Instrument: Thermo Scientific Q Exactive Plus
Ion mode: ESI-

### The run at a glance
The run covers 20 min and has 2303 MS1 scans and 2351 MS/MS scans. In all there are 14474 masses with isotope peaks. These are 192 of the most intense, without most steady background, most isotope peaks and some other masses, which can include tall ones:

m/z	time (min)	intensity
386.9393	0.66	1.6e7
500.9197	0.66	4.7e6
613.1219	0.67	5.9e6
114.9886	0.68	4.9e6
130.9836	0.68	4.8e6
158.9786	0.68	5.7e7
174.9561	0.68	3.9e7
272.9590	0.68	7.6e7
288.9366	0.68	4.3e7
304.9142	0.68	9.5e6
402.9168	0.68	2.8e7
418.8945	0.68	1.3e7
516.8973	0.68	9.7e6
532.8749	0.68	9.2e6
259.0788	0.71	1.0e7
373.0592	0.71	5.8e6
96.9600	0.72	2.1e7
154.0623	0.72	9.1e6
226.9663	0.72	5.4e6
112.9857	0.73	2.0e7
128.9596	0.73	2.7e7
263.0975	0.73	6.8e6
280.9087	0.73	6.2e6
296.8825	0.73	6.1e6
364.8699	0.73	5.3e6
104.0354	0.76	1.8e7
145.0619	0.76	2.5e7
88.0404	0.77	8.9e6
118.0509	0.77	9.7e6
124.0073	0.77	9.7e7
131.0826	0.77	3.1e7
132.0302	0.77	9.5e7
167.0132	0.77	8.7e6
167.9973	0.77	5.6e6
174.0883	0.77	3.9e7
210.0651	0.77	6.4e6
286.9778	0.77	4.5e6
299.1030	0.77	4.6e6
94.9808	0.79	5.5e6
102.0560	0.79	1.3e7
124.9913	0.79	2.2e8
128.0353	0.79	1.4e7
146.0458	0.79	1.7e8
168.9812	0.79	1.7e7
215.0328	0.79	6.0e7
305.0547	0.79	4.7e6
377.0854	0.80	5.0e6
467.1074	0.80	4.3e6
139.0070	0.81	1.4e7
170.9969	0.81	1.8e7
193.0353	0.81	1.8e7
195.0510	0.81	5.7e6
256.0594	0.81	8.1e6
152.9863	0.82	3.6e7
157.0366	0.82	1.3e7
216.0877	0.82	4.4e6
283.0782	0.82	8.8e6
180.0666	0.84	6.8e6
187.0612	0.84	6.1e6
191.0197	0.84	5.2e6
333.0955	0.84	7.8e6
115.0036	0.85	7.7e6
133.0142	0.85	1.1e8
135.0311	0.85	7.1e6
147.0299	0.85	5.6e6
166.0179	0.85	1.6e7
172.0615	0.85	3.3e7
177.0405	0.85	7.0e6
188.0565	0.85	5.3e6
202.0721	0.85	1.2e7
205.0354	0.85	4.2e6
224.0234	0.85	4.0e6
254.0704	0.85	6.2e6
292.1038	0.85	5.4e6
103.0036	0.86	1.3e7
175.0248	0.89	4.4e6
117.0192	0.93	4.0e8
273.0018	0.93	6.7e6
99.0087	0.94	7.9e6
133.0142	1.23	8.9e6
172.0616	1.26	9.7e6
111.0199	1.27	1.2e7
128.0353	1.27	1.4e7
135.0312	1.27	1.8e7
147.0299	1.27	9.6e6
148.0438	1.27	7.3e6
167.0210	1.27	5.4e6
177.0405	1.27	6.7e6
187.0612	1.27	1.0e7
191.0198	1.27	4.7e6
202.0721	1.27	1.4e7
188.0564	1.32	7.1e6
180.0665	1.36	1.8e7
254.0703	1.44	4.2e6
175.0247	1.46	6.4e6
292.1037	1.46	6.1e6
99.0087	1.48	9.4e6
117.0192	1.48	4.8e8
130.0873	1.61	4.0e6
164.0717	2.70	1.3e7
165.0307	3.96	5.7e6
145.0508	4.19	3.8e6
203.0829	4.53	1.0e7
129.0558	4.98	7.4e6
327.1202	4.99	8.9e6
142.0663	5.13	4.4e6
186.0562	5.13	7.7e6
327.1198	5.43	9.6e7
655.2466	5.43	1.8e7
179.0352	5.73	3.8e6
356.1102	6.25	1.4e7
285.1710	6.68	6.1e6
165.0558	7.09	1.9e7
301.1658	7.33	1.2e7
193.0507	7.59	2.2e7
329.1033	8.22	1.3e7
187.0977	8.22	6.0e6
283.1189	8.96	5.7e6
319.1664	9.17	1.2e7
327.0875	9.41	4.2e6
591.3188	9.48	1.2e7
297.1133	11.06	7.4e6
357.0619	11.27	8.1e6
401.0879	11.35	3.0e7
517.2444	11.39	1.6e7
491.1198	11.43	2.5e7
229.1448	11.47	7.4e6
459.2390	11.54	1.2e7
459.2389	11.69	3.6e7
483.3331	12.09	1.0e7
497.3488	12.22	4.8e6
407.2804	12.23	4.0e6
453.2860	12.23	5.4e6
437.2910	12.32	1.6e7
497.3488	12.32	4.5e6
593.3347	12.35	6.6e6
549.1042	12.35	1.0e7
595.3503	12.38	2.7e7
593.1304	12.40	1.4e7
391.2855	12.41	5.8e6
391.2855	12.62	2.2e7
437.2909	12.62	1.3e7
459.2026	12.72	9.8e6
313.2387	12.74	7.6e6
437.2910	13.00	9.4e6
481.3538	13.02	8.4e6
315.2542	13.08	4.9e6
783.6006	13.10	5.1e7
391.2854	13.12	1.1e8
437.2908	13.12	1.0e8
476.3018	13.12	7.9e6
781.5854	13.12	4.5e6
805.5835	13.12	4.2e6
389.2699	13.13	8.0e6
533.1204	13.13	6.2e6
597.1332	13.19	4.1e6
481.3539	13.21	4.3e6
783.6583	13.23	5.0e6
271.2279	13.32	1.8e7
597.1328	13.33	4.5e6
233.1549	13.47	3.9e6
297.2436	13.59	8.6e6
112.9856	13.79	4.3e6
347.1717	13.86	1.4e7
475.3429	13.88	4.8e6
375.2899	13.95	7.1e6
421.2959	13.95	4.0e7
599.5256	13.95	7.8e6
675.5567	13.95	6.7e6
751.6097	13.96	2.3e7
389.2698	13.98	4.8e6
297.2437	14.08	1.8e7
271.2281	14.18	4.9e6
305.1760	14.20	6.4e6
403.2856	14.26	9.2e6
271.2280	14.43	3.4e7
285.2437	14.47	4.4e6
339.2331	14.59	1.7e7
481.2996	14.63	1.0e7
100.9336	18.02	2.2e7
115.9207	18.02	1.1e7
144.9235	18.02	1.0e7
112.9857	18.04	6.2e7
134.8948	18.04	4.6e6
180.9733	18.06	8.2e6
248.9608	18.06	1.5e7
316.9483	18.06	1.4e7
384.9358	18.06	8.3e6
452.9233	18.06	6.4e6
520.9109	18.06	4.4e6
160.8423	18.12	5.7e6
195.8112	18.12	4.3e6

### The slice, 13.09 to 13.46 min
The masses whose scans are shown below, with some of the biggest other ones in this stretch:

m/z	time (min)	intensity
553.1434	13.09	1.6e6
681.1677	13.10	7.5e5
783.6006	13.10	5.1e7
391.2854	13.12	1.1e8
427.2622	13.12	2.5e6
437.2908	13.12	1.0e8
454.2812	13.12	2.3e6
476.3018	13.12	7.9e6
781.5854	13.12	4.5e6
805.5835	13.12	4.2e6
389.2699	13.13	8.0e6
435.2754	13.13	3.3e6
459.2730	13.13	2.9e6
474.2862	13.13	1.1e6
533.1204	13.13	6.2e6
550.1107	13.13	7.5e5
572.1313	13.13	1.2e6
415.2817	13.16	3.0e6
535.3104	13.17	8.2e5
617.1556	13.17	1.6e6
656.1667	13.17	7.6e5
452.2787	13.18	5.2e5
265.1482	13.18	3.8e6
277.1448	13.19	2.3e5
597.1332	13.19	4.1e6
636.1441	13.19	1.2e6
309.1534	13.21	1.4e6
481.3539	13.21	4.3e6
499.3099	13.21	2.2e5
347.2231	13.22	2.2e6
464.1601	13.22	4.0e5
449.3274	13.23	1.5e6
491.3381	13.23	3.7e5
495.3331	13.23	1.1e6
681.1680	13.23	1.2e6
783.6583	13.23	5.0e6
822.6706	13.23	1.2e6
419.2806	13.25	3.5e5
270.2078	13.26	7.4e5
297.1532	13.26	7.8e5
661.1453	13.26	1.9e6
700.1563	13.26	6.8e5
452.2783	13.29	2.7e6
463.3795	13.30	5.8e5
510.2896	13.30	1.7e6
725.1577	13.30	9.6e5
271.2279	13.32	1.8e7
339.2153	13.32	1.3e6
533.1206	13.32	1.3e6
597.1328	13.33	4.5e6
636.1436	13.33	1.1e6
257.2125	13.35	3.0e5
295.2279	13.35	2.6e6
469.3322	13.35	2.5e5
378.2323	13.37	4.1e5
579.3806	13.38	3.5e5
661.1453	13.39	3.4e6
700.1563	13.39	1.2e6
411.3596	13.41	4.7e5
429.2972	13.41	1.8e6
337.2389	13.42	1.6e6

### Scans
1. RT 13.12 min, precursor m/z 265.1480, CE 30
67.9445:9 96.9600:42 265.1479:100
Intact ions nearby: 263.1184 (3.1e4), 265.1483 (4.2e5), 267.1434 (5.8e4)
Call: Ion C12H25O4S-, likely [M-H]- of C12H26O4S; structure open. Likely class: Organic sulfuric acids and derivatives. A better scan would help confirm this.
Peak assignments:
  265.1479 = C12H25O4S- precursor
  96.9600 = HO4S-

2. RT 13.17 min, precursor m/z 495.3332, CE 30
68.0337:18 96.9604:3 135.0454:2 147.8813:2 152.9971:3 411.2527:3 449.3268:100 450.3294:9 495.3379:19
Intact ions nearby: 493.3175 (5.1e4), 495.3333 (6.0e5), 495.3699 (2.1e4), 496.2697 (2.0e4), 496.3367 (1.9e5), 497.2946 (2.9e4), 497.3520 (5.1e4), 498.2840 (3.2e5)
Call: Composition C28H47O7-; not identified further. Likely class: Steroids and steroid derivatives.
Peak assignments:
  495.3379 = C28H47O7- precursor
  449.3268 = C27H45O5-

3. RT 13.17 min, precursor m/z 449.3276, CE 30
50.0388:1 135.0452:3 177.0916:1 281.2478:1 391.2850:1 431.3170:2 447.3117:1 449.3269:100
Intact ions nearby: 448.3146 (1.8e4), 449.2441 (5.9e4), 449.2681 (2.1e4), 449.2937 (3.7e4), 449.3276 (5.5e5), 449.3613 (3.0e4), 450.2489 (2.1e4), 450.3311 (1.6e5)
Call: Appears at about the same time as scan 2, whose fragments include this mass, so it may be a piece formed before the scan. Without that clue: Composition C27H45O5-; not identified further.
Peak assignments:
  449.3269 = C27H45O5- precursor
  431.3170 = C27H43O4-
  391.2850 = C24H39O4-
  281.2478 = C18H33O2-
  177.0916 = C11H13O2-
  135.0452 = C8H7O2-

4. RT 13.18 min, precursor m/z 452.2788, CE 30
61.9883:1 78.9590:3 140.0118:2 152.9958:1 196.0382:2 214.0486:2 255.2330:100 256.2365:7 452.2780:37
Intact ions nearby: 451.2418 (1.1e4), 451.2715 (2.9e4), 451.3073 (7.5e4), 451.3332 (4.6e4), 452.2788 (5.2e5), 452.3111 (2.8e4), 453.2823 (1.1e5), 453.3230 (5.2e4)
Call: [M-H]- of LPE 16:0, C21H44NO7P (rule-based lipid annotation).
Peak assignments:
  452.2780 = C21H43NO7P- precursor
  255.2330 = C16H31O2-

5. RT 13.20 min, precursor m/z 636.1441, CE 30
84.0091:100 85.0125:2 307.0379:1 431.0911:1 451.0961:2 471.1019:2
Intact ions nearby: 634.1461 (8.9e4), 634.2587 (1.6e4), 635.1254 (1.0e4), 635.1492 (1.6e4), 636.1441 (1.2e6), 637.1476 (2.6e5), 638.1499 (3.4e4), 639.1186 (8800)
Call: Candidate ion formulas, none certain: C35H27NO9P-, score 0.40. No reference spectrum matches.

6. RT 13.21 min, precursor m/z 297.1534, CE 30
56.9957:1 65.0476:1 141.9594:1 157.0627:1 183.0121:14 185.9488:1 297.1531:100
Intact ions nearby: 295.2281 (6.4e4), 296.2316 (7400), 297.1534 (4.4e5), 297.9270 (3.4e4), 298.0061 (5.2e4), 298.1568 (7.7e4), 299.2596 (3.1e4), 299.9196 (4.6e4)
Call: Ion C16H25O3S-, likely [M-H]- of C16H26O3S; structure open. Likely class: Benzene and substituted derivatives. A better scan would help confirm this.
Chance of each structure for C16H26O3S [M-H]-:
  17% 4-decan-3-ylbenzenesulfonic acid, CCCCCCCC(CC)c1ccc(S(=O)(=O)O)cc1
  6% 4-decan-2-ylbenzenesulfonic acid, CCCCCCCCC(C)c1ccc(S(=O)(=O)O)cc1
  4% 4-decylbenzenesulfonic acid, CCCCCCCCCCc1ccc(S(=O)(=O)O)cc1
  4% 4-decan-5-ylbenzenesulfonic acid, CCCCCC(CCCC)c1ccc(S(=O)(=O)O)cc1
  3% C10-LAS, CCCCCCC(CCC)c1ccc(S(=O)(=O)O)cc1
  66% something else
Peak assignments:
  297.1531 = C16H25O3S- precursor
  183.0121 = C8H7O3S-

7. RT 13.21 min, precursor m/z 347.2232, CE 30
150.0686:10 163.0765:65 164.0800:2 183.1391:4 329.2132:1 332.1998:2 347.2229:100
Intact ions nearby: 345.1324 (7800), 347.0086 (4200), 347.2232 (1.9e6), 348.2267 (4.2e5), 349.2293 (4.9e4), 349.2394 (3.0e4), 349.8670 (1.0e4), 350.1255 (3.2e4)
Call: Tentatively 7'-Carboxy-alpha-chromanol, Cc1c(C)c2c(c(C)c1O)CCC(C)(CCCC(C)CCC(=O)O)O2 (C21H32O4, [M-H]-). Likely class: Benzopyrans.
Chance of each structure for C21H32O4 [M-H]-:
  68% 7'-Carboxy-alpha-chromanol, Cc1c(C)c2c(c(C)c1O)CCC(C)(CCCC(C)CCC(=O)O)O2
  32% something else
Peak assignments:
  347.2229 = C21H31O4- precursor
  183.1391 = C11H19O2-
  163.0765 = C10H11O2-
  150.0686 = C9H10O2-•

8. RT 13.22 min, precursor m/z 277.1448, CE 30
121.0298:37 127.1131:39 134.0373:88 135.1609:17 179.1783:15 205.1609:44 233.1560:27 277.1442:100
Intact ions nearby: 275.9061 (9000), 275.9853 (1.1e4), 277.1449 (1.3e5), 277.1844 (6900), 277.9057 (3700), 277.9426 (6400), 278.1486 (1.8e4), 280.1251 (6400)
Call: Ion C16H21O4-, likely [M-H]- of C16H22O4; structure open.
Peak assignments:
  277.1442 = C16H21O4- precursor
  134.0373 = C8H6O2-•
  127.1131 = C8H15O-
  121.0298 = C7H5O2-

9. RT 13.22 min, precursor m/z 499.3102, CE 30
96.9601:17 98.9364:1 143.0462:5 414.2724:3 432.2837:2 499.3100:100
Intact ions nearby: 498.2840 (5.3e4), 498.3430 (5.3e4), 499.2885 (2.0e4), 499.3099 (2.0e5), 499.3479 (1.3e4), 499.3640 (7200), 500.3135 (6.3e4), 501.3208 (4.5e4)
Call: Ion C27H47O6S-, likely [M-H]- of C27H48O6S; structure open. Likely class: Steroids and steroid derivatives. A better scan would help confirm this.
Chance of each structure for C27H48O6S [M-H]-:
  17% CC(C)CCCC(C)C1CCC2C3CC(O)C4(O)CC(OS(=O)(=O)O)CCC4(C)C3CCC12C
  10% CC(C)C(CCC(C)C1CCC2C3C(O)CC4CC(O)CCC4(C)C3CCC12C)OS(=O)(=O)O
  5% CC(CCC(O)(OS(=O)(=O)O)C(C)C)C1CCC2C3C(O)CC4CCCCC4(C)C3CCC12C
  68% something else
Peak assignments:
  499.3100 = C27H47O6S- precursor
  96.9601 = HO4S-

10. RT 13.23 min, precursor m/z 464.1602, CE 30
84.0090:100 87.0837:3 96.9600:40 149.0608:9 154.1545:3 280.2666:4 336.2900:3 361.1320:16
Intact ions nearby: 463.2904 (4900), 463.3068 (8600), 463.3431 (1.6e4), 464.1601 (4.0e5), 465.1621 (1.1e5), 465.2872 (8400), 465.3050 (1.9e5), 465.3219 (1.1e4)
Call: Formula only (level 4): C19H31NO10S, [M-H]-.
Peak assignments:
  361.1320 = C16H25O7S-
  149.0608 = C9H9O2-
  96.9600 = HO4S-
  84.0090 = C3H2NO2-

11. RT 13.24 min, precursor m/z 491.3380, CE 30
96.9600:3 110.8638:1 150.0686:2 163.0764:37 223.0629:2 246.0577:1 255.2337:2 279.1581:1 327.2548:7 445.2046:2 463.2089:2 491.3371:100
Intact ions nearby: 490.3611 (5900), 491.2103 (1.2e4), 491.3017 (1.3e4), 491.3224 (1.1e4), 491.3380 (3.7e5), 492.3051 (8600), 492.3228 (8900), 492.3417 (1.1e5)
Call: Ion C29H47O6-, likely [M-H]- of C29H48O6; structure open. Likely class: Prenol lipids.
Peak assignments:
  491.3371 = C29H47O6- precursor
  327.2548 = C19H35O4-
  255.2337 = C16H31O2-
  163.0764 = C10H11O2-

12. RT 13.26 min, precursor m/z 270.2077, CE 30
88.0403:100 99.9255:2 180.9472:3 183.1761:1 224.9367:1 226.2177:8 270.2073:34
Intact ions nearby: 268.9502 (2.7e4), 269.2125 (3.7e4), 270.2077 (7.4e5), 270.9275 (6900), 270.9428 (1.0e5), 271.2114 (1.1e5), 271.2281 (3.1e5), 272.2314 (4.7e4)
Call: Likely N-Dodecanoyl-N-methylglycine, CCCCCCCCCCCC(=O)N(C)CC(=O)O or a close isomer (C15H29NO3, [M-H]-). Likely class: Carboxylic acids and derivatives.
Chance of each structure for C15H29NO3 [M-H]-:
  45% N-Dodecanoyl-N-methylglycine, CCCCCCCCCCCC(=O)N(C)CC(=O)O
  6% 2-(dodecanoylamino)propanoic acid, CCCCCCCCCCCC(=O)NC(C)C(=O)O
  49% something else
Peak assignments:
  270.2073 = C15H28NO3- precursor
  226.2177 = C14H28NO-
  88.0403 = C3H6NO2-

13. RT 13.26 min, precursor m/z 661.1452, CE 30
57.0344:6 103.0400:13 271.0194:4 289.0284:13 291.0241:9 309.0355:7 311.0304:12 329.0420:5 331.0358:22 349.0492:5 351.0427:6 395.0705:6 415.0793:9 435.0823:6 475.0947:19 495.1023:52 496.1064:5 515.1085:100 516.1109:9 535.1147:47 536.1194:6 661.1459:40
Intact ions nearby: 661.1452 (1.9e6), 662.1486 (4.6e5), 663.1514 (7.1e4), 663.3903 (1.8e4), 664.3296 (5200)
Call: Formula: undetermined. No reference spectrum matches.

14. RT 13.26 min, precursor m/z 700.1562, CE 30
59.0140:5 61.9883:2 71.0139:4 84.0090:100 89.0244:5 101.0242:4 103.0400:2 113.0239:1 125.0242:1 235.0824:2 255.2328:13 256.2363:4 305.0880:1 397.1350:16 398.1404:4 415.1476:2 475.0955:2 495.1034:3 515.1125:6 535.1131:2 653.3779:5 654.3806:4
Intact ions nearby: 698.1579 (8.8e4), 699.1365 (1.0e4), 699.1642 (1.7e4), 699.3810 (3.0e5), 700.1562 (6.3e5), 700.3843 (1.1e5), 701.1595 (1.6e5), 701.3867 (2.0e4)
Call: Formula: undetermined. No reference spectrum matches.

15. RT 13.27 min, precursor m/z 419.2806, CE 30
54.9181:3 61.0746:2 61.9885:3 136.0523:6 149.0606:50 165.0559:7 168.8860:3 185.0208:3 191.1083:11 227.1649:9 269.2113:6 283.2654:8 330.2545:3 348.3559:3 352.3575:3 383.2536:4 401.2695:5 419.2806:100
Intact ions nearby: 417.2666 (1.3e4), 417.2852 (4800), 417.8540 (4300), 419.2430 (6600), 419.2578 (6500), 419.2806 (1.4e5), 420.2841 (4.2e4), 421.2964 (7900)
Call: Composition C25H39O5-; not identified further. Likely class: Prenol lipids.
Peak assignments:
  419.2806 = C25H39O5- precursor
  401.2695 = C25H37O4-
  269.2113 = C16H29O3-
  227.1649 = C13H23O3-
  191.1083 = C12H15O2-
  165.0559 = C9H9O3-
  149.0606 = C9H9O2-
  136.0523 = C8H8O2-•

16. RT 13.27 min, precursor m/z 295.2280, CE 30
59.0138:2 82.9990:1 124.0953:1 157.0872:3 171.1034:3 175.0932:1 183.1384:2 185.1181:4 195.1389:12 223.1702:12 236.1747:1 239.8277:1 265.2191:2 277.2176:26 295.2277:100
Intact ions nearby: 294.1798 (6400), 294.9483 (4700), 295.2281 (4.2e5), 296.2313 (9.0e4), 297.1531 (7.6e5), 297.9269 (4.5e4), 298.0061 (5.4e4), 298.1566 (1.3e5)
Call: A weak lead: FA 18:2;O, C18H32O3, [M-H]-.
Peak assignments:
  295.2277 = C18H31O3- precursor
  277.2176 = C18H29O2-
  223.1702 = C14H23O2-
  195.1389 = C12H19O2-
  185.1181 = C10H17O3-
  183.1384 = C11H19O2-
  171.1034 = C9H15O3-
  157.0872 = C8H13O3-
  59.0138 = C2H3O2-

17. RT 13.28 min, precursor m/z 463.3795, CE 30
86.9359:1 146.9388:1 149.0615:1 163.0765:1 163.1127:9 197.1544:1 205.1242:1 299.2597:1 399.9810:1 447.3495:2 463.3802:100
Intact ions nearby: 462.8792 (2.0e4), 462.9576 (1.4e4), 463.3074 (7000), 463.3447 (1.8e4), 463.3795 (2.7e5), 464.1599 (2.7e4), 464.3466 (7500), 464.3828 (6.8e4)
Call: Best ion formula, uncertain: C29H51O4-.
Chance of each structure for C29H52O4 [M-H]-:
  12% Cc1c(C)c(O)c(CCC(C)(O)CCCC(C)CCCC(C)CCCC(C)(C)O)c(C)c1O
  88% something else
Peak assignments:
  463.3802 = C29H51O4- precursor
  299.2597 = C18H35O3-
  197.1544 = C12H21O2-
  163.1127 = C11H15O-
  163.0765 = C10H11O2-
  149.0615 = C9H9O2-

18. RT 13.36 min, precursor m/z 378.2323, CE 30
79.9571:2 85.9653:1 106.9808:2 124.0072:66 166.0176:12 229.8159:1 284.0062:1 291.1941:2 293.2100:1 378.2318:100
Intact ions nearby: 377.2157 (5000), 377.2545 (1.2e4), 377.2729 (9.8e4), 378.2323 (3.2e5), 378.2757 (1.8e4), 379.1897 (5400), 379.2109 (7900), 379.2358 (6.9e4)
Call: Ion C18H36NO5S-, likely [M-H]- of C18H37NO5S; structure open.
Chance of each structure for C18H37NO5S [M-H]-:
  23% CCCCCCCCCCCCCC(O)CC(=O)NCCS(=O)(=O)O (in silico)
  77% something else
Peak assignments:
  378.2318 = C18H36NO5S- precursor
  166.0176 = C4H8NO4S-
  124.0072 = C2H6NO3S-

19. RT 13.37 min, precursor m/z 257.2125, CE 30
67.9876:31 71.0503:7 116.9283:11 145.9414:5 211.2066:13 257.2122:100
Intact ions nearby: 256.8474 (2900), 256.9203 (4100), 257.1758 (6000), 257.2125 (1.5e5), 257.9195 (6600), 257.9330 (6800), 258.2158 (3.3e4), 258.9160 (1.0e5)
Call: Best ion formula, uncertain: C15H29O3-.

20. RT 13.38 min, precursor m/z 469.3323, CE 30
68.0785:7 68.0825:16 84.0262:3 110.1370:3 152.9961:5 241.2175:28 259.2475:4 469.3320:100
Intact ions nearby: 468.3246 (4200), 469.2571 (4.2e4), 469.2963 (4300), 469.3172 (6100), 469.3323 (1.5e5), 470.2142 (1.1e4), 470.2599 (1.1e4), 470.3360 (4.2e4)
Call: Composition C30H45O4-; not identified further.

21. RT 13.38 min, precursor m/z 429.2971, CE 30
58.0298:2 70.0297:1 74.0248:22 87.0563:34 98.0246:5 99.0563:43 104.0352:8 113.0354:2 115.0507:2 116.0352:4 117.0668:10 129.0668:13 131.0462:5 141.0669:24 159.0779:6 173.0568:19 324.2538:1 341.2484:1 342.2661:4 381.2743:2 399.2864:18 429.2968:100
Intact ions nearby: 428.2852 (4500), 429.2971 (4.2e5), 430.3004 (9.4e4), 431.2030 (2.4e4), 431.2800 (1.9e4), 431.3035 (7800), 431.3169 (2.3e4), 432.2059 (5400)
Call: Ion C22H41N2O6-, likely [M-H]- of C22H42N2O6; structure open.
Chance of each structure for C22H42N2O6 [M-H]-:
  24% N-3-hydroxy-13-methyl-hexadecanoyl glycyl-serine, CC(C)CCCCCCCCCCCC(O)CC(=O)NCC(=O)NC(CO)C(=O)O
  8% CCCCCCCCCCCCCCC(O)CC(=O)NCC(=O)NC(CO)C(=O)O (in silico)
  68% something else
Peak assignments:
  429.2968 = C22H41N2O6- precursor
  399.2864 = C21H39N2O5-
  381.2743 = C21H37N2O4-
  173.0568 = C6H9N2O4-
  159.0779 = C6H11N2O3-
  141.0669 = C6H9N2O2-
  131.0462 = C4H7N2O3-
  129.0668 = C5H9N2O2-
  117.0668 = C4H9N2O2-
  116.0352 = C4H6NO3-
  104.0352 = C3H6NO3-
  99.0563 = C4H7N2O-
  98.0246 = C4H4NO2-
  87.0563 = C3H7N2O-
  74.0248 = C2H4NO2-
  58.0298 = C2H4NO-

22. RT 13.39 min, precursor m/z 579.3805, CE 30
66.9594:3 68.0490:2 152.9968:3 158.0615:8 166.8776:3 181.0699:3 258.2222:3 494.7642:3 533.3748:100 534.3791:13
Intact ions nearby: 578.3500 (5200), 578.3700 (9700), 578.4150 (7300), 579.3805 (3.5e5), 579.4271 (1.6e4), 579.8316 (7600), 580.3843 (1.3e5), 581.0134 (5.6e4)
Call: Best ion formula, uncertain: C35H51N2O5-.
Peak assignments:
  533.3748 = C34H49N2O3-
  158.0615 = C10H8NO-

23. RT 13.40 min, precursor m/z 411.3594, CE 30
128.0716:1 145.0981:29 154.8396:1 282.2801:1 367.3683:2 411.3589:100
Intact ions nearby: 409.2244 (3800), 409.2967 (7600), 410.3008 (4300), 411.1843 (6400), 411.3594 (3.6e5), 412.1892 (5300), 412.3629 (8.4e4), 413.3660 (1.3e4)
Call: Ion C24H47N2O3-, likely [M-H]- of C24H48N2O3; structure open.
Chance of each structure for C24H48N2O3 [M-H]-:
  22% 2-amino-6-(octadecanoylamino)hexanoic acid, CCCCCCCCCCCCCCCCCC(=O)NCCCCC(N)C(=O)O
  5% Lys-C18:0, CCCCCCCCCCCCCCCCCC(=O)NC(CCCCN)C(=O)O
  73% something else
Peak assignments:
  411.3589 = C24H47N2O3- precursor
  367.3683 = C23H47N2O-
  282.2801 = C18H36NO-
  145.0981 = C6H13N2O2-

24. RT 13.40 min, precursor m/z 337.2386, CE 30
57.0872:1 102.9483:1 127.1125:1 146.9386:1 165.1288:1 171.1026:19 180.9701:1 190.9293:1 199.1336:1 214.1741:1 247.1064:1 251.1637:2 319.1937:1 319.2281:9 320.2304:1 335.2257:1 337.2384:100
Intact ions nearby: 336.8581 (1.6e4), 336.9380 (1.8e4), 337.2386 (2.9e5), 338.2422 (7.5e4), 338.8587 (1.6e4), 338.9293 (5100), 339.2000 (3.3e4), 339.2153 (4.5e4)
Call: Ion C20H33O4-, likely [M-H]- of C20H34O4; structure open.
Chance of each structure for C20H34O4 [M-H]-:
  17% 8-[2-(3-hydroxyhept-1-enyl)-5-oxocyclopentyl]octanoic acid, CCCCC(O)C=CC1CCC(=O)C1CCCCCCCC(=O)O
  15% CCCCC(O)CC=CC1CCC(=O)C1CCCCCCC(=O)O
  68% something else
Peak assignments:
  337.2384 = C20H33O4- precursor
  319.2281 = C20H31O3-
  199.1336 = C11H19O3-
  171.1026 = C9H15O3-
  165.1288 = C11H17O-
  127.1125 = C8H15O-

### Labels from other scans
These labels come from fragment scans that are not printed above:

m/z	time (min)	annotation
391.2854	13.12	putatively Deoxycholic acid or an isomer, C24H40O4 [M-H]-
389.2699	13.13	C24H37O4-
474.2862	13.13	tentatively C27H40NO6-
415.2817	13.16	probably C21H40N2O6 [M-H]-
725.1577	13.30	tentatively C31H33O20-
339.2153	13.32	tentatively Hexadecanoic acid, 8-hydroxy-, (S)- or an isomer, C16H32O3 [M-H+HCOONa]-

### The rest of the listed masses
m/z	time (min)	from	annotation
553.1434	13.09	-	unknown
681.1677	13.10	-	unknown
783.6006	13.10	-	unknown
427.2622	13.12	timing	probably [M+Cl]- of the molecule that gives 391.2854 (putatively Deoxycholic acid or an isomer)
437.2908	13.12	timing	probably [M+HCOO]- of the molecule that gives 391.2854 (putatively Deoxycholic acid or an isomer)
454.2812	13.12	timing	probably [M+NO3]- of the molecule that gives 391.2854 (putatively Deoxycholic acid or an isomer)
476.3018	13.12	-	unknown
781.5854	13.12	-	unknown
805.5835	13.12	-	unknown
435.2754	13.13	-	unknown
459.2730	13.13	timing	probably [M-H+HCOONa]- of the molecule that gives 391.2854 (putatively Deoxycholic acid or an isomer)
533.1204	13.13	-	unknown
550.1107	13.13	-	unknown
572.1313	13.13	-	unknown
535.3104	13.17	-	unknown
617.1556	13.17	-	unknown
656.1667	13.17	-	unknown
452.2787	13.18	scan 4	LPE 16:0, C21H44NO7P [M-H]-
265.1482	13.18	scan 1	probably C12H26O4S [M-H]-
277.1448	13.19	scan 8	probably C16H22O4 [M-H]-
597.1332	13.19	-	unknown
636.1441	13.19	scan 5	unknown
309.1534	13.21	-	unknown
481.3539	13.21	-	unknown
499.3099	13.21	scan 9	probably C27H48O6S [M-H]-
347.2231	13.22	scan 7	tentatively 7'-Carboxy-alpha-chromanol, C21H32O4 [M-H]-
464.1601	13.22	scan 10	probably C19H31NO10S [M-H]-
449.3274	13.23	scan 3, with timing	C27H45O5-, probably an in-source fragment of the molecule that gives 495.3331 (C28H47O7-)
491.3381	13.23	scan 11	probably C29H48O6 [M-H]-
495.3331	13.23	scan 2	C28H47O7-
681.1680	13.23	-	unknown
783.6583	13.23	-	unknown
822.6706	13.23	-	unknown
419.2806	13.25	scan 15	C25H39O5-
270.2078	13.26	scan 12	likely N-Dodecanoyl-N-methylglycine or an isomer, C15H29NO3 [M-H]-, usually a lab contaminant
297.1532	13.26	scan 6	probably C16H26O3S [M-H]-
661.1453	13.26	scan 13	unknown
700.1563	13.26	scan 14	unknown
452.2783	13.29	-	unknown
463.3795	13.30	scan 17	tentatively C29H51O4-
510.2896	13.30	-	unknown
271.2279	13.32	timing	probably [M-H]- of the molecule that gives 339.2153 (tentatively Hexadecanoic acid, 8-hydroxy-, (S)- or an isomer)
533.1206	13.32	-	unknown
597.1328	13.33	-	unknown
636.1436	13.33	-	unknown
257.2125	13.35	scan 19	tentatively C15H29O3-
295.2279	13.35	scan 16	tentatively FA 18:2;O, C18H32O3 [M-H]-
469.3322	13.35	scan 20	probably C30H45O4-
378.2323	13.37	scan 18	probably C18H37NO5S [M-H]-
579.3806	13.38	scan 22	tentatively C35H51N2O5-
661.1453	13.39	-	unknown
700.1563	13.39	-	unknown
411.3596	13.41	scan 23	probably C24H48N2O3 [M-H]-
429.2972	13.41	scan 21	probably C22H42N2O6 [M-H]-
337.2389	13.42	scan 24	probably C20H34O4 [M-H]-

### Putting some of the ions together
- At 13.12 min, 5 masses probably come from one molecule, putatively Deoxycholic acid or an isomer (C24H40O4): 391.2854 [M-H]-, 437.2908 [M+HCOO]-, 427.2622 [M+Cl]-, 454.2812 [M+NO3]- and 459.2730 [M-H+HCOONa]-.
- At 13.32 min, 2 masses probably come from one molecule, tentatively Hexadecanoic acid, 8-hydroxy-, (S)- or an isomer (C16H32O3): 339.2153 [M-H+HCOONa]- and 271.2279 [M-H]-.